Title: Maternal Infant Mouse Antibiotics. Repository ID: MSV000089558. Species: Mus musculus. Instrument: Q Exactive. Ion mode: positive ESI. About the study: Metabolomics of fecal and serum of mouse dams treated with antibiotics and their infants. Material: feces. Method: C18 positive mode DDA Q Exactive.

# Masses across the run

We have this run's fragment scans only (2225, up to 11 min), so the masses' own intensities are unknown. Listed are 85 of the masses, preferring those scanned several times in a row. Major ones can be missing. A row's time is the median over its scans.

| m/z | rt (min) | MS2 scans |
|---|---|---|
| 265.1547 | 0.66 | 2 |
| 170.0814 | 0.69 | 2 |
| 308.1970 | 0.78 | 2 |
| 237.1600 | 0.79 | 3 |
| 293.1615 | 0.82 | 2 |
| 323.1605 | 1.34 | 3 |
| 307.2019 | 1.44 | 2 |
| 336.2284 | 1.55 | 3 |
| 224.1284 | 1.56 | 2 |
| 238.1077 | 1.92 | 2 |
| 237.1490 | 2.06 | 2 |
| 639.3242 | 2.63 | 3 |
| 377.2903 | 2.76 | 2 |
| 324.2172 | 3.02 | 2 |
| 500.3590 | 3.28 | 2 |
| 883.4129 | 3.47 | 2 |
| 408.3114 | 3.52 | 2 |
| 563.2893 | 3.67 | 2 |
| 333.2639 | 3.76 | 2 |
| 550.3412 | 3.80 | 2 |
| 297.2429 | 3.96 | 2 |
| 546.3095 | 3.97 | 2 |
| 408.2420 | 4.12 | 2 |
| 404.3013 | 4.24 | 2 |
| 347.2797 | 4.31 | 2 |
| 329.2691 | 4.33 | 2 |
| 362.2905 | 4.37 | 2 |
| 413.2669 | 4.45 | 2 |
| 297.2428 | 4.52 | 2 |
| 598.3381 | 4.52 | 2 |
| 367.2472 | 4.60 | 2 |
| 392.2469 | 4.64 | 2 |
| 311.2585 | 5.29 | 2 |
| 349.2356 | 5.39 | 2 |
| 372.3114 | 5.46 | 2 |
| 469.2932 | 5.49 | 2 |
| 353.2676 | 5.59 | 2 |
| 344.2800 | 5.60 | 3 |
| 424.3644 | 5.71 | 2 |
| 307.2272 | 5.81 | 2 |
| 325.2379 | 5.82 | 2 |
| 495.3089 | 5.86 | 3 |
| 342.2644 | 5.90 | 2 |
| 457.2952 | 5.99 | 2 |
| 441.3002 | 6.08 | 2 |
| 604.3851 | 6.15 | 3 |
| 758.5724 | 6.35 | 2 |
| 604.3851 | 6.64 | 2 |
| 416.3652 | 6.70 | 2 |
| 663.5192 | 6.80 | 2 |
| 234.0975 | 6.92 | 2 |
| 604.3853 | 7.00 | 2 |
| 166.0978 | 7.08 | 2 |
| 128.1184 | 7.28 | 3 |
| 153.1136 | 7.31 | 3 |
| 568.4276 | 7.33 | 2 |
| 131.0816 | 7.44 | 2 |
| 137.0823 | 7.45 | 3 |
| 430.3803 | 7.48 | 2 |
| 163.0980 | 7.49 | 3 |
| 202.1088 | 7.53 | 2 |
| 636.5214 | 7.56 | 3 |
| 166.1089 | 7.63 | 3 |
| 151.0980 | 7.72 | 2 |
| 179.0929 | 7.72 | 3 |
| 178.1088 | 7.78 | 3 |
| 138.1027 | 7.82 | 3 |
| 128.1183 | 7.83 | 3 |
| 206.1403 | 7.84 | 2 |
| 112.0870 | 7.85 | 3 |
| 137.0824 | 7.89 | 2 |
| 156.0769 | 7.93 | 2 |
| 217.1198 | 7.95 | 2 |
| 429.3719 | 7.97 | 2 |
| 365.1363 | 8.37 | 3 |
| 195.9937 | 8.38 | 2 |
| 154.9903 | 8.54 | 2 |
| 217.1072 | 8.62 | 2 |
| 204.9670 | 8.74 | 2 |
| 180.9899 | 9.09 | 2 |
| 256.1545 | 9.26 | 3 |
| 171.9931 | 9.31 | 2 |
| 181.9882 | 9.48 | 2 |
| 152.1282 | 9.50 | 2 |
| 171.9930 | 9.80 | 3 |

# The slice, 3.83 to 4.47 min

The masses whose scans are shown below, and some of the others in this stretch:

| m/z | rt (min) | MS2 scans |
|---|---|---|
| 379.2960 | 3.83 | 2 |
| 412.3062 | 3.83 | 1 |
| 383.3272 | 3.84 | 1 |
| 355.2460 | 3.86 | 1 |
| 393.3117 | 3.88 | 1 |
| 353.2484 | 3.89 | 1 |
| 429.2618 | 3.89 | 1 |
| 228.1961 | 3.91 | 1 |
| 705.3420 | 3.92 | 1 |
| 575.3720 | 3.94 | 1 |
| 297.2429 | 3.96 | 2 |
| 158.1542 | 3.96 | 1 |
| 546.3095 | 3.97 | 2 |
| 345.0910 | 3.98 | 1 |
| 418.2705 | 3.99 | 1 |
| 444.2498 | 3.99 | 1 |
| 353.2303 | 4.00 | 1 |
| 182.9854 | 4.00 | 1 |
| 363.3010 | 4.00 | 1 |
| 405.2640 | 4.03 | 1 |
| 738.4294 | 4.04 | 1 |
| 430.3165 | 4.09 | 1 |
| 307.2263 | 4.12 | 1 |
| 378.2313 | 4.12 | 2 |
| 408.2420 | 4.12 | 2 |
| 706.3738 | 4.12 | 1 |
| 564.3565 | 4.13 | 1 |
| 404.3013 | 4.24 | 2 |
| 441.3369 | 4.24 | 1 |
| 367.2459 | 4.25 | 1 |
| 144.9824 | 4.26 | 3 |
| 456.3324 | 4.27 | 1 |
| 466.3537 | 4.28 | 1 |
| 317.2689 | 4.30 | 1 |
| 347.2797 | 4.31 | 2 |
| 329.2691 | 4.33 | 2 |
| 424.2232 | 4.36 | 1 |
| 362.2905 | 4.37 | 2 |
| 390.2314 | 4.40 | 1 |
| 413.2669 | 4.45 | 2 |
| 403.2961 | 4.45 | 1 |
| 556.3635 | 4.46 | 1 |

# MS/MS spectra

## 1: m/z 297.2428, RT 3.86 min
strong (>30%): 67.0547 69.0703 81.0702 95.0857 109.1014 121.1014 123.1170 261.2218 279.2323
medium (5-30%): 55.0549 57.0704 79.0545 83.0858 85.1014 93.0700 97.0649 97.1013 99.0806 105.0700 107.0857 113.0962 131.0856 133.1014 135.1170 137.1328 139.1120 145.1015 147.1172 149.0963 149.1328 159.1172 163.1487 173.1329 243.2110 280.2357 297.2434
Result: A weak lead: FA 18:1;O2, C18H34O4, [M+H-H2O]+. Estimated probability 0.55.
Fragment ions:
  m/z 297.2434 C18H33O3+ (precursor)
  m/z 279.2323 C18H31O2+
  m/z 261.2218 C18H29O+
  m/z 243.2110 C18H27+
  m/z 163.1487 C12H19+
  m/z 159.1172 C12H15+
  m/z 149.1328 C11H17+
  m/z 149.0963 C10H13O+
  m/z 147.1172 C11H15+
  m/z 145.1015 C11H13+
  m/z 139.1120 C9H15O+
  m/z 137.1328 C10H17+
  m/z 135.1170 C10H15+
  m/z 133.1014 C10H13+
  m/z 131.0856 C10H11+
  m/z 123.1170 C9H15+
  m/z 113.0962 C7H13O+
  m/z 109.1014 C8H13+
  m/z 107.0857 C8H11+
  m/z 105.0700 C8H9+
  m/z 99.0806 C6H11O+
  m/z 97.1013 C7H13+
  m/z 97.0649 C6H9O+
  m/z 95.0857 C7H11+
  m/z 93.0700 C7H9+
  m/z 85.1014 C6H13+
  m/z 83.0858 C6H11+
  m/z 81.0702 C6H9+
  m/z 79.0545 C6H7+
  m/z 69.0703 C5H9+
  m/z 67.0547 C5H7+
  m/z 57.0704 C4H9+
  m/z 55.0549 C4H7+

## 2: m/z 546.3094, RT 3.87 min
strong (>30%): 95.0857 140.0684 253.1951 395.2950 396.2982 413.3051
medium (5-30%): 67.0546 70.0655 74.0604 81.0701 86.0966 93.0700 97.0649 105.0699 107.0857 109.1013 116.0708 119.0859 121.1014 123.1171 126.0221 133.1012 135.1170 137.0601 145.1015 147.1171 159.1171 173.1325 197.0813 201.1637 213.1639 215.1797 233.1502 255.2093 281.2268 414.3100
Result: Ion formula probably C27H48NO8S+. Estimated probability 0.81. Likely class: Steroids and steroid derivatives.
Fragment ions:
  m/z 281.2268 C21H29+
  m/z 253.1951 C19H25+
  m/z 215.1797 C16H23+
  m/z 213.1639 C16H21+
  m/z 201.1637 C15H21+
  m/z 197.0813 C10H13O4+
  m/z 173.1325 C13H17+
  m/z 159.1171 C12H15+
  m/z 147.1171 C11H15+
  m/z 145.1015 C11H13+
  m/z 137.0601 C8H9O2+
  m/z 135.1170 C10H15+
  m/z 133.1012 C10H13+
  m/z 123.1171 C9H15+
  m/z 119.0859 C9H11+
  m/z 109.1013 C8H13+
  m/z 107.0857 C8H11+
  m/z 105.0699 C8H9+
  m/z 97.0649 C6H9O+
  m/z 95.0857 C7H11+
  m/z 93.0700 C7H9+
  m/z 81.0701 C6H9+
  m/z 67.0546 C5H7+

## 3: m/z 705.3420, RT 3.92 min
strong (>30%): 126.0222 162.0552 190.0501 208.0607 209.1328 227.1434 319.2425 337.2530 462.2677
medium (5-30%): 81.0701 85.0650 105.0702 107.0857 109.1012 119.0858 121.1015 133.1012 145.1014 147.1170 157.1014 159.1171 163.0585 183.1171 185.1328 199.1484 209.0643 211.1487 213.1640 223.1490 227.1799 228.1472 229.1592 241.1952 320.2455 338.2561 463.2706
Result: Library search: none. Formula candidates: C36H53N2O10S+, score 0.27. Fragments with one fitting formula: 159.1171 C12H15+, 157.1014 C12H13+, 147.1170 C11H15+, 145.1014 C11H13+, 133.1012 C10H13+, 119.0858 C9H11+, 109.1012 C8H13+, 107.0857 C8H11+, 105.0702 C8H9+, 85.0650 C5H9O+, 81.0701 C6H9+.

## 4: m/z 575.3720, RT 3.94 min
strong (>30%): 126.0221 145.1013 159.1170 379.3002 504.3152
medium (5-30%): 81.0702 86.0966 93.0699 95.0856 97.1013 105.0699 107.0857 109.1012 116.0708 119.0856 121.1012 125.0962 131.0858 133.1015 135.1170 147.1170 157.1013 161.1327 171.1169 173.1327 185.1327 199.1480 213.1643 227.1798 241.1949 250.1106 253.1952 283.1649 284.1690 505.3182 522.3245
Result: [M+NH4]+ of C29H51NO7S; a weak lead is CC(CCCC(C)C1CCC2C3C(O)CC4CC(O)CCC4(C)C3CC(O)C12C)C(=O)NCCS(=O)(=O)O or something close to it. Estimated probability 0.52. Likely class: Steroids and steroid derivatives.
Fragment ions:
  m/z 522.3245 C29H48NO5S+
  m/z 504.3152 C29H46NO4S+
  m/z 284.1690 C15H26NO2S+
  m/z 283.1649 C14H23N2O4+
  m/z 253.1952 C19H25+
  m/z 250.1106 C10H20NO4S+
  m/z 241.1949 C18H25+
  m/z 227.1798 C17H23+
  m/z 213.1643 C16H21+
  m/z 199.1480 C15H19+
  m/z 185.1327 C14H17+
  m/z 173.1327 C13H17+
  m/z 171.1169 C13H15+
  m/z 161.1327 C12H17+
  m/z 159.1170 C12H15+
  m/z 157.1013 C12H13+
  m/z 147.1170 C11H15+
  m/z 145.1013 C11H13+
  m/z 135.1170 C10H15+
  m/z 133.1015 C10H13+
  m/z 131.0858 C10H11+
  m/z 126.0221 C2H8NO3S+
  m/z 125.0962 C8H13O+
  m/z 119.0856 C9H11+
  m/z 116.0708 C5H10NO2+
  m/z 109.1012 C8H13+
  m/z 107.0857 C8H11+
  m/z 105.0699 C8H9+
  m/z 97.1013 C7H13+
  m/z 95.0856 C7H11+
  m/z 93.0699 C7H9+
  m/z 86.0966 C5H12N+
  m/z 81.0702 C6H9+
Structure candidates for C29H51NO7S [M+NH4]+, most likely first:
  27% CC(CCCC(C)C1CCC2C3C(O)CC4CC(O)CCC4(C)C3CC(O)C12C)C(=O)NCCS(=O)(=O)O
  3% CC(CCCC(C)C1CCC2C3C(O)CC4CC(O)CC(O)C4(C)C3CCC12C)C(=O)NCCS(=O)(=O)O
  70% other

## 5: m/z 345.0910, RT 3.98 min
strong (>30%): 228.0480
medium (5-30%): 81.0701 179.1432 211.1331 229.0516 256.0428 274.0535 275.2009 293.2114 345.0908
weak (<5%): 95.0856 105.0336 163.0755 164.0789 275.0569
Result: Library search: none. Formula candidates: C17H17N2O4S+, score 0.20. Fragments with one fitting formula: 81.0701 C6H9+.

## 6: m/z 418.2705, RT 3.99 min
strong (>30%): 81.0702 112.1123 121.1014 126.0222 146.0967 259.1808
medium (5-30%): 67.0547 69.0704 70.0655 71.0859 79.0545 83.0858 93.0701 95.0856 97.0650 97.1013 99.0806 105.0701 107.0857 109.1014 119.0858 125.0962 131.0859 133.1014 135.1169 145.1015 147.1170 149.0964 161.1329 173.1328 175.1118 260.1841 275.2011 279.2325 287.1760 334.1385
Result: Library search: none. Formula candidates: C23H36N3O4+, score 0.51. Top candidate: [M+H]+ of C23H35N3O4. Assuming C23H36N3O4+: assigned ions: 287.1760 C17H23N2O2+, 279.2325 C18H31O2+, 275.2011 C18H27O2+, 259.1808 C16H23N2O+, 175.1118 C12H15O+, 173.1328 C13H17+, 161.1329 C12H17+, 149.0964 C10H13O+, 147.1170 C11H15+, 146.0967 C10H12N+, 145.1015 C11H13+, 135.1169 C10H15+, 133.1014 C10H13+, 131.0859 C10H11+, 125.0962 C8H13O+, 119.0858 C9H11+, 112.1123 C7H14N+, 109.1014 C8H13+, 107.0857 C8H11+, 105.0701 C8H9+, 99.0806 C6H11O+, 97.1013 C7H13+, 97.0650 C6H9O+, 95.0856 C7H11+, 93.0701 C7H9+, 83.0858 C6H11+, 81.0702 C6H9+, 79.0545 C6H7+, 71.0859 C5H11+, 70.0655 C4H8N+, 69.0704 C5H9+, 67.0547 C5H7+.

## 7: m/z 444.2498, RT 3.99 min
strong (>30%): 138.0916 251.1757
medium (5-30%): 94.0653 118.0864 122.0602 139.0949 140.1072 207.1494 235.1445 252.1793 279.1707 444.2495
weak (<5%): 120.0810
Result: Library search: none. Formula candidates: C24H34N3O5+, score 0.76. Top candidate: [M+H]+ of C24H33N3O5. Assuming C24H34N3O5+: peaks explained: 279.1707 C15H23N2O3+, 251.1757 C14H23N2O2+, 235.1445 C13H19N2O2+, 207.1494 C12H19N2O+, 140.1072 C8H14NO+, 138.0916 C8H12NO+, 122.0602 C7H8NO+, 120.0810 C8H10N+, 118.0864 C5H12NO2+, 94.0653 C6H8N+.

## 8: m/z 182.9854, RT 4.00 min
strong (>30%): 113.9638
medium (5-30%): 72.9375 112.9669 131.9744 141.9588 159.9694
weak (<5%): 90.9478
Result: Likely inorganic or metal-containing ion. Estimated probability 0.80.

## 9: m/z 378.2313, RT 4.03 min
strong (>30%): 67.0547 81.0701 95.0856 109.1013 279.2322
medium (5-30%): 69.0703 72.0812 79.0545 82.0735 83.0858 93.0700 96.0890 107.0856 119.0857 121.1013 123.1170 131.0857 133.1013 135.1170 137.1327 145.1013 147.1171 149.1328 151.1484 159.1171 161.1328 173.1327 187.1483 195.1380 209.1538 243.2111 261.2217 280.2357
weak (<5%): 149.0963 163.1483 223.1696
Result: Likely formula C18H32O5S ([M+NH4]+, ion C18H36NO5S+). Estimated probability 0.81.
Fragment ions:
  m/z 279.2322 C18H31O2+
  m/z 223.1696 C14H23O2+
  m/z 209.1538 C13H21O2+
  m/z 195.1380 C12H19O2+
  m/z 187.1483 C14H19+
  m/z 173.1327 C13H17+
  m/z 163.1483 C12H19+
  m/z 161.1328 C12H17+
  m/z 159.1171 C12H15+
  m/z 151.1484 C11H19+
  m/z 149.1328 C11H17+
  m/z 149.0963 C10H13O+
  m/z 147.1171 C11H15+
  m/z 145.1013 C11H13+
  m/z 137.1327 C10H17+
  m/z 135.1170 C10H15+
  m/z 133.1013 C10H13+
  m/z 131.0857 C10H11+
  m/z 123.1170 C9H15+
  m/z 119.0857 C9H11+
  m/z 109.1013 C8H13+
  m/z 107.0856 C8H11+
  m/z 95.0856 C7H11+
  m/z 93.0700 C7H9+
  m/z 83.0858 C6H11+
  m/z 81.0701 C6H9+
  m/z 79.0545 C6H7+
  m/z 69.0703 C5H9+
  m/z 67.0547 C5H7+

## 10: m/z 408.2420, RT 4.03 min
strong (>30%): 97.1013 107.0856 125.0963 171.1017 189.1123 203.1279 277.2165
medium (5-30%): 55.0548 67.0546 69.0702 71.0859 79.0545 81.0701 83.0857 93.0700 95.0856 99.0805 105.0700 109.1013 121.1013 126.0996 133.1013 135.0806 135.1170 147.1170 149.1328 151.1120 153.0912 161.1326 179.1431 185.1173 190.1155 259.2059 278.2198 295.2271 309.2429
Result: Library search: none. Formula candidates: C19H38NO6S+, score 0.86. Assuming C19H38NO6S+: fragments: 309.2429 C19H33O3+, 295.2271 C18H31O3+, 277.2165 C18H29O2+, 259.2059 C18H27O+, 203.1279 C10H19O4+, 189.1123 C9H17O4+, 185.1173 C10H17O3+, 179.1431 C12H19O+, 171.1017 C9H15O3+, 161.1326 C12H17+, 153.0912 C9H13O2+, 151.1120 C10H15O+, 149.1328 C11H17+, 147.1170 C11H15+, 135.1170 C10H15+, 135.0806 C9H11O+, 133.1013 C10H13+, 125.0963 C8H13O+, 109.1013 C8H13+, 107.0856 C8H11+, 105.0700 C8H9+, 99.0805 C6H11O+, 97.1013 C7H13+, 95.0856 C7H11+, 93.0700 C7H9+, 83.0857 C6H11+, 81.0701 C6H9+, 79.0545 C6H7+, 71.0859 C5H11+, 69.0702 C5H9+, 67.0546 C5H7+, 55.0548 C4H7+.

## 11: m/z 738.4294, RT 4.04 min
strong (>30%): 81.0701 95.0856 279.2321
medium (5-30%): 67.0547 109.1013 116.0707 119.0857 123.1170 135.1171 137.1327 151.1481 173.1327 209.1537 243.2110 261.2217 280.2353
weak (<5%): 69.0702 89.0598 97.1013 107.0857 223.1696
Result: Comes out with scan 9, and the two masses fit one molecule, C18H32O5S, as [M+NH4]+ there and [2M+NH4]+ here. So this ion is probably C36H68NO10S2+.
Fragment ions:
  m/z 279.2321 C18H31O2+
  m/z 261.2217 C18H29O+
  m/z 243.2110 C18H27+
  m/z 223.1696 C14H23O2+
  m/z 209.1537 C13H21O2+
  m/z 173.1327 C13H17+
  m/z 151.1481 C11H19+
  m/z 137.1327 C10H17+
  m/z 135.1171 C10H15+
  m/z 123.1170 C9H15+
  m/z 119.0857 C9H11+
  m/z 116.0707 C5H10NO2+
  m/z 109.1013 C8H13+
  m/z 107.0857 C8H11+
  m/z 97.1013 C7H13+
  m/z 95.0856 C7H11+
  m/z 81.0701 C6H9+
  m/z 69.0702 C5H9+
  m/z 67.0547 C5H7+

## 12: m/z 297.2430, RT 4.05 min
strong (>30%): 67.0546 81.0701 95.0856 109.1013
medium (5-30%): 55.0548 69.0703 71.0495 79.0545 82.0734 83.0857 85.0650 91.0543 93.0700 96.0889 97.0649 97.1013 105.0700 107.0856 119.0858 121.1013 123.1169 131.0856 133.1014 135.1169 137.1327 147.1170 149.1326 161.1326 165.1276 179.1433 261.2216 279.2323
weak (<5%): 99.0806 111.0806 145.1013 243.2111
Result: A weak lead: FA 18:1;O2, C18H34O4, [M+H-H2O]+. Estimated probability 0.55.
Fragment ions:
  m/z 279.2323 C18H31O2+
  m/z 261.2216 C18H29O+
  m/z 243.2111 C18H27+
  m/z 179.1433 C12H19O+
  m/z 165.1276 C11H17O+
  m/z 161.1326 C12H17+
  m/z 149.1326 C11H17+
  m/z 147.1170 C11H15+
  m/z 145.1013 C11H13+
  m/z 137.1327 C10H17+
  m/z 135.1169 C10H15+
  m/z 133.1014 C10H13+
  m/z 131.0856 C10H11+
  m/z 123.1169 C9H15+
  m/z 119.0858 C9H11+
  m/z 111.0806 C7H11O+
  m/z 109.1013 C8H13+
  m/z 107.0856 C8H11+
  m/z 105.0700 C8H9+
  m/z 99.0806 C6H11O+
  m/z 97.1013 C7H13+
  m/z 97.0649 C6H9O+
  m/z 95.0856 C7H11+
  m/z 93.0700 C7H9+
  m/z 91.0543 C7H7+
  m/z 85.0650 C5H9O+
  m/z 83.0857 C6H11+
  m/z 81.0701 C6H9+
  m/z 79.0545 C6H7+
  m/z 71.0495 C4H7O+
  m/z 69.0703 C5H9+
  m/z 67.0546 C5H7+
  m/z 55.0548 C4H7+

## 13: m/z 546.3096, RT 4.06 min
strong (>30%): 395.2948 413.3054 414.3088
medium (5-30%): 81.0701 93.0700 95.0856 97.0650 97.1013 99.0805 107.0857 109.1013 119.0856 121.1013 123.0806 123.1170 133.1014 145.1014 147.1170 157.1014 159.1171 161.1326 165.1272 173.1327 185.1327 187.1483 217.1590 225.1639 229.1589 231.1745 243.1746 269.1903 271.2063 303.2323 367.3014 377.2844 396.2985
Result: Ion formula probably C27H48NO8S+. Estimated probability 0.77.
Fragment ions:
  m/z 303.2323 C20H31O2+
  m/z 271.2063 C19H27O+
  m/z 269.1903 C19H25O+
  m/z 243.1746 C17H23O+
  m/z 231.1745 C16H23O+
  m/z 229.1589 C16H21O+
  m/z 225.1639 C17H21+
  m/z 217.1590 C15H21O+
  m/z 187.1483 C14H19+
  m/z 185.1327 C14H17+
  m/z 173.1327 C13H17+
  m/z 165.1272 C11H17O+
  m/z 161.1326 C12H17+
  m/z 159.1171 C12H15+
  m/z 157.1014 C12H13+
  m/z 147.1170 C11H15+
  m/z 145.1014 C11H13+
  m/z 133.1014 C10H13+
  m/z 123.1170 C9H15+
  m/z 123.0806 C8H11O+
  m/z 119.0856 C9H11+
  m/z 109.1013 C8H13+
  m/z 107.0857 C8H11+
  m/z 99.0805 C6H11O+
  m/z 97.1013 C7H13+
  m/z 97.0650 C6H9O+
  m/z 95.0856 C7H11+
  m/z 93.0700 C7H9+
  m/z 81.0701 C6H9+

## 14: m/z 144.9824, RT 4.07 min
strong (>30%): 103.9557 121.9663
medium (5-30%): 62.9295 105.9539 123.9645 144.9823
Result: Likely inorganic or metal-containing ion. Estimated probability 0.80.

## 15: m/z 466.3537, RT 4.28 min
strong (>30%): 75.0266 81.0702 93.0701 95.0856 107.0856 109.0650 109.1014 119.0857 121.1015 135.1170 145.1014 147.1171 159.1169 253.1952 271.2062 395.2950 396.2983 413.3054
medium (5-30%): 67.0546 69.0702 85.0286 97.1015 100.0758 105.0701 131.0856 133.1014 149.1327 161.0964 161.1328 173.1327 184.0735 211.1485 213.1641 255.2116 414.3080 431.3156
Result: Ion formula probably C27H48NO5+. Estimated probability 0.70.
Fragment ions:
  m/z 431.3156 C27H43O4+
  m/z 413.3054 C27H41O3+
  m/z 395.2950 C27H39O2+
  m/z 255.2116 C19H27+
  m/z 253.1952 C19H25+
  m/z 213.1641 C16H21+
  m/z 211.1485 C16H19+
  m/z 173.1327 C13H17+
  m/z 161.1328 C12H17+
  m/z 161.0964 C11H13O+
  m/z 159.1169 C12H15+
  m/z 149.1327 C11H17+
  m/z 147.1171 C11H15+
  m/z 145.1014 C11H13+
  m/z 135.1170 C10H15+
  m/z 133.1014 C10H13+
  m/z 131.0856 C10H11+
  m/z 119.0857 C9H11+
  m/z 109.1014 C8H13+
  m/z 109.0650 C7H9O+
  m/z 107.0856 C8H11+
  m/z 105.0701 C8H9+
  m/z 97.1015 C7H13+
  m/z 95.0856 C7H11+
  m/z 93.0701 C7H9+
  m/z 85.0286 C4H5O2+
  m/z 81.0702 C6H9+
  m/z 69.0702 C5H9+
  m/z 67.0546 C5H7+

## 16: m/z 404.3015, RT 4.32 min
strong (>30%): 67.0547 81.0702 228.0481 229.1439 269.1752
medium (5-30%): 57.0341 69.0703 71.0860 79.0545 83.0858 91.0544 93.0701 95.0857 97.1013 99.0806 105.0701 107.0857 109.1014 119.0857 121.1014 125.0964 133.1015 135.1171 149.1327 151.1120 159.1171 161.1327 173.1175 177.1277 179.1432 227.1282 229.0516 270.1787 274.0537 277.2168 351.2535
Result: Likely formula C21H38O6 ([M+NH4]+, ion C21H42NO6+). Estimated probability 0.96.
Fragment ions:
  m/z 351.2535 C21H35O4+
  m/z 277.2168 C18H29O2+
  m/z 229.1439 C12H21O4+
  m/z 179.1432 C12H19O+
  m/z 177.1277 C12H17O+
  m/z 173.1175 C9H17O3+
  m/z 161.1327 C12H17+
  m/z 159.1171 C12H15+
  m/z 151.1120 C10H15O+
  m/z 149.1327 C11H17+
  m/z 135.1171 C10H15+
  m/z 133.1015 C10H13+
  m/z 125.0964 C8H13O+
  m/z 119.0857 C9H11+
  m/z 109.1014 C8H13+
  m/z 107.0857 C8H11+
  m/z 105.0701 C8H9+
  m/z 99.0806 C6H11O+
  m/z 97.1013 C7H13+
  m/z 95.0857 C7H11+
  m/z 93.0701 C7H9+
  m/z 91.0544 C7H7+
  m/z 83.0858 C6H11+
  m/z 81.0702 C6H9+
  m/z 79.0545 C6H7+
  m/z 71.0860 C5H11+
  m/z 69.0703 C5H9+
  m/z 67.0547 C5H7+
  m/z 57.0341 C3H5O+

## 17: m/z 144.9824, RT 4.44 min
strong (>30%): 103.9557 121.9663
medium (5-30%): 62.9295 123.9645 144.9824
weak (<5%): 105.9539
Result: Likely inorganic or metal-containing ion. Estimated probability 0.80.

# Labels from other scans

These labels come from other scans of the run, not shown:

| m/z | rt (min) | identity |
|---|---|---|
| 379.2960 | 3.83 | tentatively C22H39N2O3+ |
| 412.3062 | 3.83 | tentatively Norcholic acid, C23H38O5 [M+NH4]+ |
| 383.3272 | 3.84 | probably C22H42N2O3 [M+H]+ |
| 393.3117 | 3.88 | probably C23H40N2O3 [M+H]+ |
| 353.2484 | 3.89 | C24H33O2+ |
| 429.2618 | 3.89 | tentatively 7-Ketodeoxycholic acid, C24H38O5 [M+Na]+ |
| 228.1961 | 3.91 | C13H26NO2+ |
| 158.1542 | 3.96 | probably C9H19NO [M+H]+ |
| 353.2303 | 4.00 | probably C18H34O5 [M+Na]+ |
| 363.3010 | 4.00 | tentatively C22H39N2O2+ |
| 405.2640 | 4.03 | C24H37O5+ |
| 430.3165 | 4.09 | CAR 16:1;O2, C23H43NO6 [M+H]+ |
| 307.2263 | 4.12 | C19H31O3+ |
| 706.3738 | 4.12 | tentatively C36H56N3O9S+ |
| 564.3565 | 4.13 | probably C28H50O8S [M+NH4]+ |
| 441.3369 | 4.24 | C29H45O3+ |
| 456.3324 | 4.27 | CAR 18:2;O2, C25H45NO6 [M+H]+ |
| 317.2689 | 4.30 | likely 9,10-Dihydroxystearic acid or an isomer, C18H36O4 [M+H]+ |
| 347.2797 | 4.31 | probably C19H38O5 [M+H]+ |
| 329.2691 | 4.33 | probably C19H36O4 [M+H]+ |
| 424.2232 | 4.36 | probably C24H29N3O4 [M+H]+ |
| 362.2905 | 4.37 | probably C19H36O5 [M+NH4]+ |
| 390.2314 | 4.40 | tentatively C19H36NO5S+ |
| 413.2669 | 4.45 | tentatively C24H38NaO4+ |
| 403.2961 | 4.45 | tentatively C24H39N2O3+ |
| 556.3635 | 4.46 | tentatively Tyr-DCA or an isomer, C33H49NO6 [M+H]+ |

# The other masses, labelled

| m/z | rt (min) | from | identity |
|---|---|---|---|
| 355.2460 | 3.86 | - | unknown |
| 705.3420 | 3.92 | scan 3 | unknown |
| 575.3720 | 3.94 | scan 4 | tentatively CC(CCCC(C)C1CCC2C3C(O)CC4CC(O)CCC4(C)C3CC(O)C12C)C(=O)NCCS(=O)(=O)O or an isomer, C29H51NO7S [M+NH4]+ |
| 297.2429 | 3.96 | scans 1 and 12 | tentatively FA 18:1;O2, C18H34O4 [M+H-H2O]+ |
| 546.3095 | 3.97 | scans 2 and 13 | tentatively C27H48NO8S+ |
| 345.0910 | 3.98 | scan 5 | unknown |
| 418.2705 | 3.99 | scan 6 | unknown |
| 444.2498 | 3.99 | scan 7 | unknown |
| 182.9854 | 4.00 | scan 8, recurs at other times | probably an inorganic or metal-containing ion (perhaps background, or a peak's tail) |
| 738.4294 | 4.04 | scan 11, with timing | probably [2M+NH4]+ of the molecule that gives 378.2313 (C18H32O5S) |
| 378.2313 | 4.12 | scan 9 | probably C18H32O5S [M+NH4]+ |
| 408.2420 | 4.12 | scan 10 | unknown |
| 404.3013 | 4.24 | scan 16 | probably C21H38O6 [M+NH4]+ |
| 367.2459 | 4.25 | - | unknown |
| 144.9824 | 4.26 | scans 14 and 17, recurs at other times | probably an inorganic or metal-containing ion (perhaps background, or a peak's tail) |
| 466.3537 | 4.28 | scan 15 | tentatively C27H48NO5+ |

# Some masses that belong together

- At 4.12 min, 2 masses probably come from one molecule, C18H32O5S: 378.2313 [M+NH4]+ and 738.4294 [2M+NH4]+.